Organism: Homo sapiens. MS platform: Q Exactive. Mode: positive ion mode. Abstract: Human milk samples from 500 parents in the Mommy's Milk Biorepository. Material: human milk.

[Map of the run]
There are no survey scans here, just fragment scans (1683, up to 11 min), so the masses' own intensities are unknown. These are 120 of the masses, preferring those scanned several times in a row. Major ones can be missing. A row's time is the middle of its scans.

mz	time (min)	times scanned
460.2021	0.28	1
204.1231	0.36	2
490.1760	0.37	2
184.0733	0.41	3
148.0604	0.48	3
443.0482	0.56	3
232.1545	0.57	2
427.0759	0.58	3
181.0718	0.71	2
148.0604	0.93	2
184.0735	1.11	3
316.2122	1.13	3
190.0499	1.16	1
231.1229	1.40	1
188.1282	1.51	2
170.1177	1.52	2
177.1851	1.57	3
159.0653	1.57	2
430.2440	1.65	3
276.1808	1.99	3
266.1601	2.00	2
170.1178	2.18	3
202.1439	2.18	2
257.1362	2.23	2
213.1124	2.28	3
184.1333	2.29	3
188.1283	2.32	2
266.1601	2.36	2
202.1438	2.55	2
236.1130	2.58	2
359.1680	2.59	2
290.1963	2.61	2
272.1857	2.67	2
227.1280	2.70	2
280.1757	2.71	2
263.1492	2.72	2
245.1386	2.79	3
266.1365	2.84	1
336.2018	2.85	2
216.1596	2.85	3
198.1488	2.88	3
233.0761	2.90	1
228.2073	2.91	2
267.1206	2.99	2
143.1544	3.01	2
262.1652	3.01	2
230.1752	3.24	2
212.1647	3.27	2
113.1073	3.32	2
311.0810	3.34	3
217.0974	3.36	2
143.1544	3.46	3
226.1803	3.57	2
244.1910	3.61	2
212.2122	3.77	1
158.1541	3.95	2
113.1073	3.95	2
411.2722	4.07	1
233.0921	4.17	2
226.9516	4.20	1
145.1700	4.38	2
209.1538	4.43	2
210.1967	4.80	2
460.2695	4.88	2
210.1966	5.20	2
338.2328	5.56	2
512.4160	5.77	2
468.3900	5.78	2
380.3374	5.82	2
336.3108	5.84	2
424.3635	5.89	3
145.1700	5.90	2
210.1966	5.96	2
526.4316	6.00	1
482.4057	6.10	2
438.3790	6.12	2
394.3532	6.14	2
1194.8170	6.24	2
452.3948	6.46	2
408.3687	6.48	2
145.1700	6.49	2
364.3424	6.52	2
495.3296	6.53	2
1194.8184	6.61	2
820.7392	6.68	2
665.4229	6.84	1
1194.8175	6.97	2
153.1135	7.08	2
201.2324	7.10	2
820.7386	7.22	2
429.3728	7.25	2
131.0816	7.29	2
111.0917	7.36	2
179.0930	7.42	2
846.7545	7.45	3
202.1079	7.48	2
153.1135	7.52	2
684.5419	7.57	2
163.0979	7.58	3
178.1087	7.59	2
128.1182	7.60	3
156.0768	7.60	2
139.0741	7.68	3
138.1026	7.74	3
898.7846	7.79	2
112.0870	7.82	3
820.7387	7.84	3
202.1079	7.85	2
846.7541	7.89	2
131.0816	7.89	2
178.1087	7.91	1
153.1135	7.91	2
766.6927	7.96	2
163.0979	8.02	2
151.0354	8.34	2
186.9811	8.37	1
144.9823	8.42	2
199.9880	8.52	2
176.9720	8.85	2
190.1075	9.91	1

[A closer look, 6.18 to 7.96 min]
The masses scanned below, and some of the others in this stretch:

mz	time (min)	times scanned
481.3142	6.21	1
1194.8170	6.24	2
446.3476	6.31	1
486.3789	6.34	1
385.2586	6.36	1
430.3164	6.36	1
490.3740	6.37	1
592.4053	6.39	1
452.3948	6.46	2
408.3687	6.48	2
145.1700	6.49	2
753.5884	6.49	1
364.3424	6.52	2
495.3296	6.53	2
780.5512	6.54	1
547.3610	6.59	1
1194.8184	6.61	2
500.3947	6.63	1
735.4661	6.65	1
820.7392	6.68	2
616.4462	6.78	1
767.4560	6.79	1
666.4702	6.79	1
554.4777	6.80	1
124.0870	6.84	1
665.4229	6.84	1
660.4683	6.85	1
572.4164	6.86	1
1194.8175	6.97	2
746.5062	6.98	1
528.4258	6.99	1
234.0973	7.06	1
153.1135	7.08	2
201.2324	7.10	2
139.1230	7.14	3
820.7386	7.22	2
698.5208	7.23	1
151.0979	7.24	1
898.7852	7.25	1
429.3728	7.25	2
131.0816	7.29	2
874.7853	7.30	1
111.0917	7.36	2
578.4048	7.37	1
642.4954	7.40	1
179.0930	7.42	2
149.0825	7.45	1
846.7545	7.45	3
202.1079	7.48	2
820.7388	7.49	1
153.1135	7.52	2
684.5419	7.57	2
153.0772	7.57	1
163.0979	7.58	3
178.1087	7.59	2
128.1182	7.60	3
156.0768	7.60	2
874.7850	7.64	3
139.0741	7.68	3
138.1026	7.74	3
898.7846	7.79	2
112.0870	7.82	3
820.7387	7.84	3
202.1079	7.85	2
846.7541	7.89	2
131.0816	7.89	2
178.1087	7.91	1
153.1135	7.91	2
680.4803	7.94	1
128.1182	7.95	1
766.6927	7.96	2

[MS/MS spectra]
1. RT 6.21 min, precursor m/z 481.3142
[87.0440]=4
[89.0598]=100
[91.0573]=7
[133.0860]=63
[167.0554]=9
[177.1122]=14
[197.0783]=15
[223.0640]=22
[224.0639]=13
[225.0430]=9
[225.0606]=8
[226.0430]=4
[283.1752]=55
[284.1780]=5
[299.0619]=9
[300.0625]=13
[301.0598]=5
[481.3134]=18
Tentative composition C25H46NaO7+.
Assigned peaks: m/z 87.0440 C4H7O2+ | m/z 167.0554 C5H11O6+ | m/z 197.0783 C8H14NaO4+ | m/z 283.1752 C12H27O7+ | m/z 481.3134 C25H46NaO7+ precursor

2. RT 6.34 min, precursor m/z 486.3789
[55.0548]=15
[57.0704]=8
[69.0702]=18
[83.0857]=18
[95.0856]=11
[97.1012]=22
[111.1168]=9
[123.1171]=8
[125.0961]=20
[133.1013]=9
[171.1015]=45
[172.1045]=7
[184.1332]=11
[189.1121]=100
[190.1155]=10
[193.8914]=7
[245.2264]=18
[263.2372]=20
Likely formula C27H48O6 ([M+NH4]+, ion C27H52NO6+). (p = 0.90).
Assigned peaks: m/z 55.0548 C4H7+ | m/z 57.0704 C4H9+ | m/z 69.0702 C5H9+ | m/z 83.0857 C6H11+ | m/z 95.0856 C7H11+ | m/z 97.1012 C7H13+ | m/z 111.1168 C8H15+ | m/z 123.1171 C9H15+ | m/z 125.0961 C8H13O+ | m/z 133.1013 C10H13+ | m/z 171.1015 C9H15O3+ | m/z 184.1332 C10H18NO2+ | m/z 189.1121 C9H17O4+ | m/z 245.2264 C18H29+ | m/z 263.2372 C18H31O+

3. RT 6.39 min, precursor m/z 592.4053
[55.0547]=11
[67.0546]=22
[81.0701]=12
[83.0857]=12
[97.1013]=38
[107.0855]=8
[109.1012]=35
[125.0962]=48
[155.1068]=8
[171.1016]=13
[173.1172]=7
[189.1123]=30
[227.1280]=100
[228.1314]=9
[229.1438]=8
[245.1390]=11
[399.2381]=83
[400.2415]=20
Likely formula C30H54O10 ([M+NH4]+, ion C30H58NO10+). (p = 0.92).
Assigned peaks: m/z 55.0547 C4H7+ | m/z 67.0546 C5H7+ | m/z 81.0701 C6H9+ | m/z 83.0857 C6H11+ | m/z 97.1013 C7H13+ | m/z 107.0855 C8H11+ | m/z 109.1012 C8H13+ | m/z 125.0962 C8H13O+ | m/z 155.1068 C9H15O2+ | m/z 171.1016 C9H15O3+ | m/z 173.1172 C9H17O3+ | m/z 189.1123 C9H17O4+ | m/z 227.1280 C12H19O4+ | m/z 229.1438 C12H21O4+ | m/z 245.1390 C12H21O5+

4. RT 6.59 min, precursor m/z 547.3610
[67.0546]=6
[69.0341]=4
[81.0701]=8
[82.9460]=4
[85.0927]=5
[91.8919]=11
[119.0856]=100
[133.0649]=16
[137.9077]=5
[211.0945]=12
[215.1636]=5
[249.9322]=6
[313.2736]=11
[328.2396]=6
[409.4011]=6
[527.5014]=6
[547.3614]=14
Likely formula C27H56O8 ([M+K]+, ion C27H56KO8+). (p = 0.90). Class: Organooxygen compounds. This ion alone may not settle the call.
Assigned peaks: m/z 67.0546 C5H7+ | m/z 69.0341 C4H5O+ | m/z 81.0701 C6H9+ | m/z 119.0856 C9H11+ | m/z 133.0649 C9H9O+ | m/z 215.1636 C12H23O3+ | m/z 313.2736 C19H37O3+ | m/z 547.3614 C27H56KO8+ precursor

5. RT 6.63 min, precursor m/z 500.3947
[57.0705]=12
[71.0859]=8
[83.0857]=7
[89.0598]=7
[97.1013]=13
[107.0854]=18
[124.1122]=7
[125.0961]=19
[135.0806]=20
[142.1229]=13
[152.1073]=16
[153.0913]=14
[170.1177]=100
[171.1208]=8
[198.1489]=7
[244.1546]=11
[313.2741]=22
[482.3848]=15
Likely formula C28H53NO6 ([M+H]+, ion C28H54NO6+). (p = 0.99).
Assigned peaks: m/z 57.0705 C4H9+ | m/z 71.0859 C5H11+ | m/z 83.0857 C6H11+ | m/z 97.1013 C7H13+ | m/z 107.0854 C8H11+ | m/z 124.1122 C8H14N+ | m/z 125.0961 C8H13O+ | m/z 135.0806 C9H11O+ | m/z 142.1229 C8H16NO+ | m/z 152.1073 C9H14NO+ | m/z 153.0913 C9H13O2+ | m/z 170.1177 C9H16NO2+ | m/z 198.1489 C11H20NO2+ | m/z 244.1546 C12H22NO4+ | m/z 313.2741 C19H37O3+ | m/z 482.3848 C28H52NO5+

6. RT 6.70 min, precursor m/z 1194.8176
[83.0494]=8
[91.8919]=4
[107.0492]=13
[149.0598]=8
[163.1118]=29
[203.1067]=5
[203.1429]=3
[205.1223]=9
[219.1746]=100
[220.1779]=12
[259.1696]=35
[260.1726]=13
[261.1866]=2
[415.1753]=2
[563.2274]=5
Likely Antioxidant 1010, CC(C)(C)c1cc(CCC(=O)OCC(COC(=O)CCc2cc(C(C)(C)C)c(O)c(C(C)(C)C)c2)(COC(=O)CCc2cc(C(C)(C)C)c(O)c(C(C)(C)C)c2)COC(=O)CCc2cc(C(C)(C)C)c(O)c(C(C)(C)C)c2)cc(C(C)(C)C)c1O (C73H108O12, [M+NH4]+). (p = 0.73).
Assigned peaks: m/z 83.0494 C5H7O+ | m/z 107.0492 C7H7O+ hydroxybenzyl | m/z 149.0598 C9H9O2+ | m/z 163.1118 C11H15O+ | m/z 203.1067 C13H15O2+ | m/z 205.1223 C13H17O2+ | m/z 219.1746 C15H23O+ | m/z 259.1696 C17H23O2+
Ranked candidates for C73H108O12 [M+NH4]+: Antioxidant 1010, CC(C)(C)c1cc(CCC(=O)OCC(COC(=O)CCc2cc(C(C)(C)C)c(O)c(C(C)(C)C)c2)(COC(=O)CCc2cc(C(C)(C)C)c(O)c(C(C)(C)C)c2)COC(=O)CCc2cc(C(C)(C)C)c(O)c(C(C)(C)C)c2)cc(C(C)(C)C)c1O, p=0.73 | other, p=0.27

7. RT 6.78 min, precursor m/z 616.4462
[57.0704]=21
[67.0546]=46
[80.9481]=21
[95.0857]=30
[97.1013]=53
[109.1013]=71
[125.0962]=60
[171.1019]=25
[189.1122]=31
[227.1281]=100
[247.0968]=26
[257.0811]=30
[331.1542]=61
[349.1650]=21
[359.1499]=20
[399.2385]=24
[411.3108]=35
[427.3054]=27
By mass alone: 171.1019 C9H15O3+, 125.0962 C8H13O+, 109.1013 C8H13+, 97.1013 C7H13+, 95.0857 C7H11+, 67.0546 C5H7+.

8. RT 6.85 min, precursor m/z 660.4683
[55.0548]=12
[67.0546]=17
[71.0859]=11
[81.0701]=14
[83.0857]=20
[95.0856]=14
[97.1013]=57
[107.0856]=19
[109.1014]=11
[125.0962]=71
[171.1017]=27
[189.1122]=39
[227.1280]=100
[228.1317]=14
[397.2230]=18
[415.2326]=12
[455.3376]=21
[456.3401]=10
Likely formula C35H62O10 ([M+NH4]+, ion C35H66NO10+). (p = 0.96).
Assigned peaks: m/z 55.0548 C4H7+ | m/z 67.0546 C5H7+ | m/z 71.0859 C5H11+ | m/z 81.0701 C6H9+ | m/z 83.0857 C6H11+ | m/z 95.0856 C7H11+ | m/z 97.1013 C7H13+ | m/z 107.0856 C8H11+ | m/z 109.1014 C8H13+ | m/z 125.0962 C8H13O+ | m/z 171.1017 C9H15O3+ | m/z 189.1122 C9H17O4+ | m/z 227.1280 C12H19O4+ | m/z 415.2326 C21H35O8+ | m/z 455.3376 C26H47O6+

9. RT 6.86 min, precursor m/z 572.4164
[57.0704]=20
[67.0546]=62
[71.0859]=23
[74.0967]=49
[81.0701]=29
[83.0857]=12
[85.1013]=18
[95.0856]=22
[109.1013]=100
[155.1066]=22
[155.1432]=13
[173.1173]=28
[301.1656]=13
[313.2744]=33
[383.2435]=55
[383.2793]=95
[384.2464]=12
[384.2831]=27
The ion is C31H58NO8+. (p = 0.99).
Assigned peaks: m/z 57.0704 C4H9+ | m/z 67.0546 C5H7+ | m/z 71.0859 C5H11+ | m/z 81.0701 C6H9+ | m/z 83.0857 C6H11+ | m/z 85.1013 C6H13+ | m/z 95.0856 C7H11+ | m/z 109.1013 C8H13+ | m/z 155.1066 C9H15O2+ | m/z 155.1432 C10H19O+ | m/z 173.1173 C9H17O3+ | m/z 301.1656 C15H25O6+ | m/z 313.2744 C19H37O3+ | m/z 383.2435 C21H35O6+ | m/z 383.2793 C22H39O5+

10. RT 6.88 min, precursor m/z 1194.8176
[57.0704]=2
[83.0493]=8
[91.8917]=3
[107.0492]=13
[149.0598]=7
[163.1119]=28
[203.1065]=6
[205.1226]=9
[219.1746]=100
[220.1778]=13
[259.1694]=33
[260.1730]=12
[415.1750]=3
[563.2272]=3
Likely Antioxidant 1010, CC(C)(C)c1cc(CCC(=O)OCC(COC(=O)CCc2cc(C(C)(C)C)c(O)c(C(C)(C)C)c2)(COC(=O)CCc2cc(C(C)(C)C)c(O)c(C(C)(C)C)c2)COC(=O)CCc2cc(C(C)(C)C)c(O)c(C(C)(C)C)c2)cc(C(C)(C)C)c1O (C73H108O12, [M+NH4]+). (p = 0.73).
Assigned peaks: m/z 83.0493 C5H7O+ | m/z 107.0492 C7H7O+ hydroxybenzyl | m/z 149.0598 C9H9O2+ | m/z 163.1119 C11H15O+ | m/z 203.1065 C13H15O2+ | m/z 205.1226 C13H17O2+ | m/z 219.1746 C15H23O+ | m/z 259.1694 C17H23O2+
Ranked candidates for C73H108O12 [M+NH4]+: Antioxidant 1010, CC(C)(C)c1cc(CCC(=O)OCC(COC(=O)CCc2cc(C(C)(C)C)c(O)c(C(C)(C)C)c2)(COC(=O)CCc2cc(C(C)(C)C)c(O)c(C(C)(C)C)c2)COC(=O)CCc2cc(C(C)(C)C)c(O)c(C(C)(C)C)c2)cc(C(C)(C)C)c1O, p=0.73 | other, p=0.27

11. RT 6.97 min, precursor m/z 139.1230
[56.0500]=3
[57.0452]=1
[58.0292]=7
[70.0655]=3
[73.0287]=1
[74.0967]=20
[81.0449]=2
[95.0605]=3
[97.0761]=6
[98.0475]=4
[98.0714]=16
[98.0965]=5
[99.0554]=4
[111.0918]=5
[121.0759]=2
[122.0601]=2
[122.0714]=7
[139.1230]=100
Tentative composition C8H15N2+. A better scan would help confirm this. (p = 0.86).
Assigned peaks: m/z 56.0500 C3H6N+ | m/z 57.0452 C2H5N2+ | m/z 70.0655 C4H8N+ | m/z 74.0967 C4H12N+ | m/z 81.0449 C4H5N2+ | m/z 95.0605 C5H7N2+ | m/z 97.0761 C5H9N2+ | m/z 98.0965 C6H12N+ | m/z 111.0918 C6H11N2+ | m/z 139.1230 C8H15N2+ precursor

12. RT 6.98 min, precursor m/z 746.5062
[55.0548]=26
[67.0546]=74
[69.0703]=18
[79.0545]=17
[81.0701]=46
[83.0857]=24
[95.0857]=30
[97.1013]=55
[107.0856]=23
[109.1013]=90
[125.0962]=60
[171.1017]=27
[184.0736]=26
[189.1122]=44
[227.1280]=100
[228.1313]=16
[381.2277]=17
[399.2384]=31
Likely formula C39H68O12 ([M+NH4]+, ion C39H72NO12+). (p = 0.94).
Assigned peaks: m/z 55.0548 C4H7+ | m/z 67.0546 C5H7+ | m/z 69.0703 C5H9+ | m/z 79.0545 C6H7+ | m/z 81.0701 C6H9+ | m/z 83.0857 C6H11+ | m/z 95.0857 C7H11+ | m/z 97.1013 C7H13+ | m/z 107.0856 C8H11+ | m/z 109.1013 C8H13+ | m/z 125.0962 C8H13O+ | m/z 171.1017 C9H15O3+ | m/z 189.1122 C9H17O4+ | m/z 227.1280 C12H19O4+ | m/z 381.2277 C21H33O6+ | m/z 399.2384 C21H35O7+

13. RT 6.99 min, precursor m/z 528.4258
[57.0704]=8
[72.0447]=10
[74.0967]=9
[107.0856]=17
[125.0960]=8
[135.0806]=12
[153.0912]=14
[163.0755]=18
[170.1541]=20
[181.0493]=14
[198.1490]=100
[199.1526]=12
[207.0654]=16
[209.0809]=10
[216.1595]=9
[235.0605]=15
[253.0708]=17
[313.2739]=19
Likely formula C30H57NO6 ([M+H]+, ion C30H58NO6+). (p = 0.97).
Assigned peaks: m/z 57.0704 C4H9+ | m/z 72.0447 C3H6NO+ | m/z 74.0967 C4H12N+ | m/z 107.0856 C8H11+ | m/z 125.0960 C8H13O+ | m/z 135.0806 C9H11O+ | m/z 153.0912 C9H13O2+ | m/z 163.0755 C10H11O2+ | m/z 170.1541 C10H20NO+ | m/z 181.0493 C9H9O4+ | m/z 198.1490 C11H20NO2+ | m/z 207.0654 C11H11O4+ | m/z 209.0809 C11H13O4+ | m/z 216.1595 C11H22NO3+ | m/z 313.2739 C19H37O3+

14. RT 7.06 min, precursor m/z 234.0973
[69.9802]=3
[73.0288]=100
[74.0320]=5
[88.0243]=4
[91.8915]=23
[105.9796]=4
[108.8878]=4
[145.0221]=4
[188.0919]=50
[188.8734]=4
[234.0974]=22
The ion is C9H16NO6+. A better scan would help confirm this. (p = 0.97).
Assigned peaks: m/z 73.0288 C3H5O2+ | m/z 188.0919 C8H14NO4+ | m/z 234.0974 C9H16NO6+ precursor
Ranked candidates for C9H15NO6 [M+H]+: 2-[bis(2-formyloxyethyl)amino]ethyl formate, O=COCCN(CCOC=O)CCOC=O, p=0.38 | 3-[bis(2-formyloxyethyl)amino]propanoic acid, O=COCCN(CCOC=O)CCC(=O)O, p=0.05 | 3-[bis(2-carboxyethyl)amino]propanoic acid, O=C(O)CCN(CCC(=O)O)CCC(=O)O, p=0.04 | other, p=0.53

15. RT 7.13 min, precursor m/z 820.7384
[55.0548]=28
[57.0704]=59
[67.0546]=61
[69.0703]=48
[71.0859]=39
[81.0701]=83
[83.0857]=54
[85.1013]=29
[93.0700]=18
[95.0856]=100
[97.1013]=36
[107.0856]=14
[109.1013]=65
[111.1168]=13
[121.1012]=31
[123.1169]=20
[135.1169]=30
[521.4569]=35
Likely formula C51H94O6 ([M+NH4]+, ion C51H98NO6+). (p = 0.78).
Assigned peaks: m/z 55.0548 C4H7+ | m/z 57.0704 C4H9+ | m/z 67.0546 C5H7+ | m/z 69.0703 C5H9+ | m/z 71.0859 C5H11+ | m/z 81.0701 C6H9+ | m/z 83.0857 C6H11+ | m/z 85.1013 C6H13+ | m/z 93.0700 C7H9+ | m/z 95.0856 C7H11+ | m/z 97.1013 C7H13+ | m/z 107.0856 C8H11+ | m/z 109.1013 C8H13+ | m/z 111.1168 C8H15+ | m/z 121.1012 C9H13+ | m/z 123.1169 C9H15+ | m/z 135.1169 C10H15+ | m/z 521.4569 C33H61O4+

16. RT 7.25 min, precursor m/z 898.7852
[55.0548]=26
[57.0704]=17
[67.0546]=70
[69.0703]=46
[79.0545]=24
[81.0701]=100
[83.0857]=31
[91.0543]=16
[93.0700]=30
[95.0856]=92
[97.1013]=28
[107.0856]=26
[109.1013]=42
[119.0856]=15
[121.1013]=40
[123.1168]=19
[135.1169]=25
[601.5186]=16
The ion is C57H104NO6+. (p = 0.96).
Assigned peaks: m/z 55.0548 C4H7+ | m/z 57.0704 C4H9+ | m/z 67.0546 C5H7+ | m/z 69.0703 C5H9+ | m/z 79.0545 C6H7+ | m/z 81.0701 C6H9+ | m/z 83.0857 C6H11+ | m/z 91.0543 C7H7+ | m/z 93.0700 C7H9+ | m/z 95.0856 C7H11+ | m/z 97.1013 C7H13+ | m/z 107.0856 C8H11+ | m/z 109.1013 C8H13+ | m/z 119.0856 C9H11+ | m/z 121.1013 C9H13+ | m/z 123.1168 C9H15+ | m/z 135.1169 C10H15+ | m/z 601.5186 C39H69O4+

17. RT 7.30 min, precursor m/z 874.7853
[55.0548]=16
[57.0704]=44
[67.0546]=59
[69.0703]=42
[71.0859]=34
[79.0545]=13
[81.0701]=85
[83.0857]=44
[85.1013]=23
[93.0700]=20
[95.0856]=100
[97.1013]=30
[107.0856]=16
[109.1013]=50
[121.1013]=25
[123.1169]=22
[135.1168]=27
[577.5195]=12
Tentative composition C55H104NO6+.
Assigned peaks: m/z 55.0548 C4H7+ | m/z 57.0704 C4H9+ | m/z 67.0546 C5H7+ | m/z 69.0703 C5H9+ | m/z 71.0859 C5H11+ | m/z 79.0545 C6H7+ | m/z 81.0701 C6H9+ | m/z 83.0857 C6H11+ | m/z 85.1013 C6H13+ | m/z 93.0700 C7H9+ | m/z 95.0856 C7H11+ | m/z 97.1013 C7H13+ | m/z 107.0856 C8H11+ | m/z 109.1013 C8H13+ | m/z 121.1013 C9H13+ | m/z 123.1169 C9H15+ | m/z 135.1168 C10H15+ | m/z 577.5195 C37H69O4+

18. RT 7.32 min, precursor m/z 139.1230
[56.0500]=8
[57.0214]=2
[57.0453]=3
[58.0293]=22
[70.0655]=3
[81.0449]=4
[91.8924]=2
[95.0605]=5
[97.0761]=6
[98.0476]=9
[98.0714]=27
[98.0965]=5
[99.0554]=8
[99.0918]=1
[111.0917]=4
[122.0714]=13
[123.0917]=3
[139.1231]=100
Tentative composition C8H15N2+. A better scan would help confirm this.

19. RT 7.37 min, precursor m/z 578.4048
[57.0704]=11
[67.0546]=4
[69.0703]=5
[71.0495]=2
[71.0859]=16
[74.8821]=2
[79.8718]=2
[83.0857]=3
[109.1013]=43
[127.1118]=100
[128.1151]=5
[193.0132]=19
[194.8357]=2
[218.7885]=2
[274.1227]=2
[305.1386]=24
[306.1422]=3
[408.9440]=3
Likely formula C33H52O7 ([M+NH4]+, ion C33H56NO7+). (p = 0.98).
Assigned peaks: m/z 57.0704 C4H9+ | m/z 69.0703 C5H9+ | m/z 71.0859 C5H11+ | m/z 109.1013 C8H13+ | m/z 127.1118 C8H15O+ | m/z 193.0132 C9H5O5+ | m/z 305.1386 C17H21O5+

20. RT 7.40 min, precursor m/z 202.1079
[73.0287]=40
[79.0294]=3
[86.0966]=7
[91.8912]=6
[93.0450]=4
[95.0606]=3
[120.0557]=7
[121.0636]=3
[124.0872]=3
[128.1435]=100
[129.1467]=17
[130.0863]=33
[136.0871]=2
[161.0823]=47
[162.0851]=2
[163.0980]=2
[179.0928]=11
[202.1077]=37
The ion is C9H16NO4+. A better scan would help confirm this.

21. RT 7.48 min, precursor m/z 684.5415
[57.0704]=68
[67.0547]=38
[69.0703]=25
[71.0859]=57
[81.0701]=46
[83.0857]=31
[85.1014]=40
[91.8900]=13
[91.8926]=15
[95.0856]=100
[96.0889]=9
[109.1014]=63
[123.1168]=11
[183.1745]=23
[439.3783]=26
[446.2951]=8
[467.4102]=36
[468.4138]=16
Tentative composition C39H74NO8+. (p = 0.80).
Assigned peaks: m/z 57.0704 C4H9+ | m/z 67.0547 C5H7+ | m/z 69.0703 C5H9+ | m/z 71.0859 C5H11+ | m/z 81.0701 C6H9+ | m/z 83.0857 C6H11+ | m/z 85.1014 C6H13+ | m/z 95.0856 C7H11+ | m/z 109.1014 C8H13+ | m/z 123.1168 C9H15+ | m/z 183.1745 C12H23O+ | m/z 439.3783 C27H51O4+ | m/z 467.4102 C29H55O4+

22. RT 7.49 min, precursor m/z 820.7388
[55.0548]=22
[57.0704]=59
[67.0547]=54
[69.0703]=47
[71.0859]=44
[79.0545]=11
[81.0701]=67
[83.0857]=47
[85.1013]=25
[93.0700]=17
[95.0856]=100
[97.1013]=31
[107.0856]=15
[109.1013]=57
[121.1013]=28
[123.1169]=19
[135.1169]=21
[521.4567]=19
Likely formula C51H94O6 ([M+NH4]+, ion C51H98NO6+). (p = 0.78).
Assigned peaks: m/z 55.0548 C4H7+ | m/z 57.0704 C4H9+ | m/z 67.0547 C5H7+ | m/z 69.0703 C5H9+ | m/z 71.0859 C5H11+ | m/z 79.0545 C6H7+ | m/z 81.0701 C6H9+ | m/z 83.0857 C6H11+ | m/z 85.1013 C6H13+ | m/z 93.0700 C7H9+ | m/z 95.0856 C7H11+ | m/z 97.1013 C7H13+ | m/z 107.0856 C8H11+ | m/z 109.1013 C8H13+ | m/z 121.1013 C9H13+ | m/z 123.1169 C9H15+ | m/z 135.1169 C10H15+ | m/z 521.4567 C33H61O4+

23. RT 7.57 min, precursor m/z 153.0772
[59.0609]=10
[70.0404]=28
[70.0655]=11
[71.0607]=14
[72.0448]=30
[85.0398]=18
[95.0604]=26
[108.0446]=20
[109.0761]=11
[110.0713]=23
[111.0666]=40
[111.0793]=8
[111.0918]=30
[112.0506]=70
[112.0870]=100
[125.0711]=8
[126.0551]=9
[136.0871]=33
Tentative composition C6H9N4O+. (p = 0.85).
Assigned peaks: m/z 59.0609 C2H7N2+ | m/z 70.0655 C4H8N+ | m/z 71.0607 C3H7N2+ | m/z 72.0448 C3H6NO+ | m/z 85.0398 C3H5N2O+ | m/z 95.0604 C5H7N2+ | m/z 110.0713 C5H8N3+ | m/z 111.0666 C4H7N4+ | m/z 112.0506 C4H6N3O+

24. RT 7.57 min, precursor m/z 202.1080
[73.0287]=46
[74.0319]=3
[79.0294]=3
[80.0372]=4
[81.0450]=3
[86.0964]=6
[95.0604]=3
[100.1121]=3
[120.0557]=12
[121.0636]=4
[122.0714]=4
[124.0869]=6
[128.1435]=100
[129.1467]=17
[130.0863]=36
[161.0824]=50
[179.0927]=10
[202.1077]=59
The ion is C9H16NO4+. A better scan would help confirm this.

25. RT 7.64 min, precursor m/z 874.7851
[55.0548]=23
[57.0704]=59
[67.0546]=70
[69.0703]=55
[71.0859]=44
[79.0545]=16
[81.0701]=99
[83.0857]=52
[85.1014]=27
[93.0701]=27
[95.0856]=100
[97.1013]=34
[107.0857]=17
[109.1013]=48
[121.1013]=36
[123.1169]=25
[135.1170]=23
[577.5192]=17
Tentative composition C55H104NO6+.
Assigned peaks: m/z 55.0548 C4H7+ | m/z 57.0704 C4H9+ | m/z 67.0546 C5H7+ | m/z 69.0703 C5H9+ | m/z 71.0859 C5H11+ | m/z 79.0545 C6H7+ | m/z 81.0701 C6H9+ | m/z 83.0857 C6H11+ | m/z 85.1014 C6H13+ | m/z 93.0701 C7H9+ | m/z 95.0856 C7H11+ | m/z 97.1013 C7H13+ | m/z 107.0857 C8H11+ | m/z 109.1013 C8H13+ | m/z 121.1013 C9H13+ | m/z 123.1169 C9H15+ | m/z 135.1170 C10H15+ | m/z 577.5192 C37H69O4+

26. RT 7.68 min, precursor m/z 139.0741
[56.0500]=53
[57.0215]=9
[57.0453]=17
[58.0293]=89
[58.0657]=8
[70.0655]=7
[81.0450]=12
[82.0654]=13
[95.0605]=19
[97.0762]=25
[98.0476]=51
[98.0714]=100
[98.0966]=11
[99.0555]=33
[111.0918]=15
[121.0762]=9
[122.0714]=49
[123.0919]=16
By mass alone: 122.0714 C6H8N3+, 99.0555 C4H7N2O+, 98.0714 C4H8N3+, 97.0762 C5H9N2+, 95.0605 C5H7N2+, 82.0654 C5H8N+, 81.0450 C4H5N2+, 70.0655 C4H8N+.

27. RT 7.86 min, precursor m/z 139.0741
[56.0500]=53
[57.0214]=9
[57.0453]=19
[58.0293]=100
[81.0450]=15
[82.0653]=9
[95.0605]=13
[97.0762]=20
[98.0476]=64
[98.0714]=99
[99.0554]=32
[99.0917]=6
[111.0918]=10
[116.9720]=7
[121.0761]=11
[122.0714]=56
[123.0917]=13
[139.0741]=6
By mass alone: 122.0714 C6H8N3+, 99.0554 C4H7N2O+, 98.0714 C4H8N3+, 97.0762 C5H9N2+, 95.0605 C5H7N2+, 82.0653 C5H8N+, 81.0450 C4H5N2+.

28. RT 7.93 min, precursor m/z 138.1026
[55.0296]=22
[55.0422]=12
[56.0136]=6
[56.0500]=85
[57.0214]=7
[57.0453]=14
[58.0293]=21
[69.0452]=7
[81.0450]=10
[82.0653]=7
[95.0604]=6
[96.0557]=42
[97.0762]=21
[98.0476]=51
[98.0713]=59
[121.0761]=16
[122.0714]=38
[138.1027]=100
Likely formula C7H11N3 ([M+H]+, ion C7H12N3+). (p = 0.82).
Assigned peaks: m/z 55.0296 C2H3N2+ | m/z 56.0500 C3H6N+ | m/z 57.0453 C2H5N2+ | m/z 69.0452 C3H5N2+ | m/z 81.0450 C4H5N2+ | m/z 82.0653 C5H8N+ | m/z 95.0604 C5H7N2+ | m/z 96.0557 C4H6N3+ | m/z 97.0762 C5H9N2+ | m/z 98.0713 C4H8N3+ | m/z 121.0761 C7H9N2+ | m/z 122.0714 C6H8N3+ | m/z 138.1027 C7H12N3+ precursor

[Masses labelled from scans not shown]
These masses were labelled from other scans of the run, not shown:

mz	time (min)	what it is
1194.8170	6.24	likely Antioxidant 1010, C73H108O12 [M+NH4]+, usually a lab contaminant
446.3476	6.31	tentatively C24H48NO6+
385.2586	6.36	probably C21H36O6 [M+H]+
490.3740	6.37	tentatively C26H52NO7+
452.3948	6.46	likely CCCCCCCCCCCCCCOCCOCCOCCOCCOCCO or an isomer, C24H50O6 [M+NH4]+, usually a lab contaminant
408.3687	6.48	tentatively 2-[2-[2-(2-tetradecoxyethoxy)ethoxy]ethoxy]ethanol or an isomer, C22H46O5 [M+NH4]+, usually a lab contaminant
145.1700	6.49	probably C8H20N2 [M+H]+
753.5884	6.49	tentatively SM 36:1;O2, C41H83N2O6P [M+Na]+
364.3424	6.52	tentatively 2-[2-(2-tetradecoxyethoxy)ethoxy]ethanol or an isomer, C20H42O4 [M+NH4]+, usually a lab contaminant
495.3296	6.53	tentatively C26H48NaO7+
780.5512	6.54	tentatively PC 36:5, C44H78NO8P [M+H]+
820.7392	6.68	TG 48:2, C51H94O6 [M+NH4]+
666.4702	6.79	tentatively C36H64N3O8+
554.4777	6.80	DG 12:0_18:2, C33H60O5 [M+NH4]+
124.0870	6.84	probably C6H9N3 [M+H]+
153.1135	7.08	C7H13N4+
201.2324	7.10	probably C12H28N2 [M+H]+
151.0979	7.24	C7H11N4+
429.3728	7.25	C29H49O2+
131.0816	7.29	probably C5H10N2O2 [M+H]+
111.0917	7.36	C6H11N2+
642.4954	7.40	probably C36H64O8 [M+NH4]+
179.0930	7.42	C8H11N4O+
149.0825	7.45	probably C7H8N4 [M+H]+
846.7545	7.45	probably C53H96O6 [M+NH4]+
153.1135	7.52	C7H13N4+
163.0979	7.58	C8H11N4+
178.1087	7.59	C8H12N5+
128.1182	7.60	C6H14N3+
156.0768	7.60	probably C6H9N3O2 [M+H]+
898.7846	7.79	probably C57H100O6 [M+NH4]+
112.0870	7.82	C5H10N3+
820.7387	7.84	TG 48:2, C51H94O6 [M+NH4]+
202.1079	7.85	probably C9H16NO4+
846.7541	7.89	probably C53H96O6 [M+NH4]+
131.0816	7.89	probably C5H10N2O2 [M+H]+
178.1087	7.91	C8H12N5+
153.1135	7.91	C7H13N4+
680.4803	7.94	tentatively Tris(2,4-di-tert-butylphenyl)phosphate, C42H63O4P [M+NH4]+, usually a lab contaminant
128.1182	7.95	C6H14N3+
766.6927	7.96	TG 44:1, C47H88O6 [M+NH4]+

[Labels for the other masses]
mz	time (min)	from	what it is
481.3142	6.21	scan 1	tentatively C25H46NaO7+
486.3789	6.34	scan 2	probably C27H48O6 [M+NH4]+
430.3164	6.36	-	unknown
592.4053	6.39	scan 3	probably C30H54O10 [M+NH4]+
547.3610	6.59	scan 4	probably C27H56O8 [M+K]+
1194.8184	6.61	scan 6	likely Antioxidant 1010, C73H108O12 [M+NH4]+, usually a lab contaminant
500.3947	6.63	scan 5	probably C28H53NO6 [M+H]+
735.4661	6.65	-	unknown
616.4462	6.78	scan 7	unknown
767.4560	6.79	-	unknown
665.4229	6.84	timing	probably [M+Na]+ of the molecule that gives 660.4683 (C35H62O10)
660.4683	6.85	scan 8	probably C35H62O10 [M+NH4]+
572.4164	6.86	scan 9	C31H58NO8+
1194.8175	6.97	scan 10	likely Antioxidant 1010, C73H108O12 [M+NH4]+, usually a lab contaminant
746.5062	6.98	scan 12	probably C39H68O12 [M+NH4]+
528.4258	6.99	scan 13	probably C30H57NO6 [M+H]+
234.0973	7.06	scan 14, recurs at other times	probably C9H16NO6+ (perhaps background, or a peak's tail)
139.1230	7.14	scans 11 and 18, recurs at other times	tentatively C8H15N2+ (perhaps background, or a peak's tail)
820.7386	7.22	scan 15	probably C51H94O6 [M+NH4]+
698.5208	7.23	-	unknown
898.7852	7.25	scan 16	C57H104NO6+
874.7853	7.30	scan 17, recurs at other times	tentatively C55H104NO6+ (perhaps background, or a peak's tail)
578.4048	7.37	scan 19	probably C33H52O7 [M+NH4]+
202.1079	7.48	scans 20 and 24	probably C9H16NO4+
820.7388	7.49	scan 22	probably C51H94O6 [M+NH4]+
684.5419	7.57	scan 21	tentatively C39H74NO8+
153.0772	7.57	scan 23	tentatively C6H9N4O+
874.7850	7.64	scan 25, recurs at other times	tentatively C55H104NO6+ (perhaps background, or a peak's tail)
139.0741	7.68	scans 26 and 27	unknown
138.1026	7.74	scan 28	probably C7H11N3 [M+H]+

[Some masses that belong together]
- At 6.85 min, 2 masses probably come from one molecule, C35H62O10: 660.4683 [M+NH4]+ and 665.4229 [M+Na]+.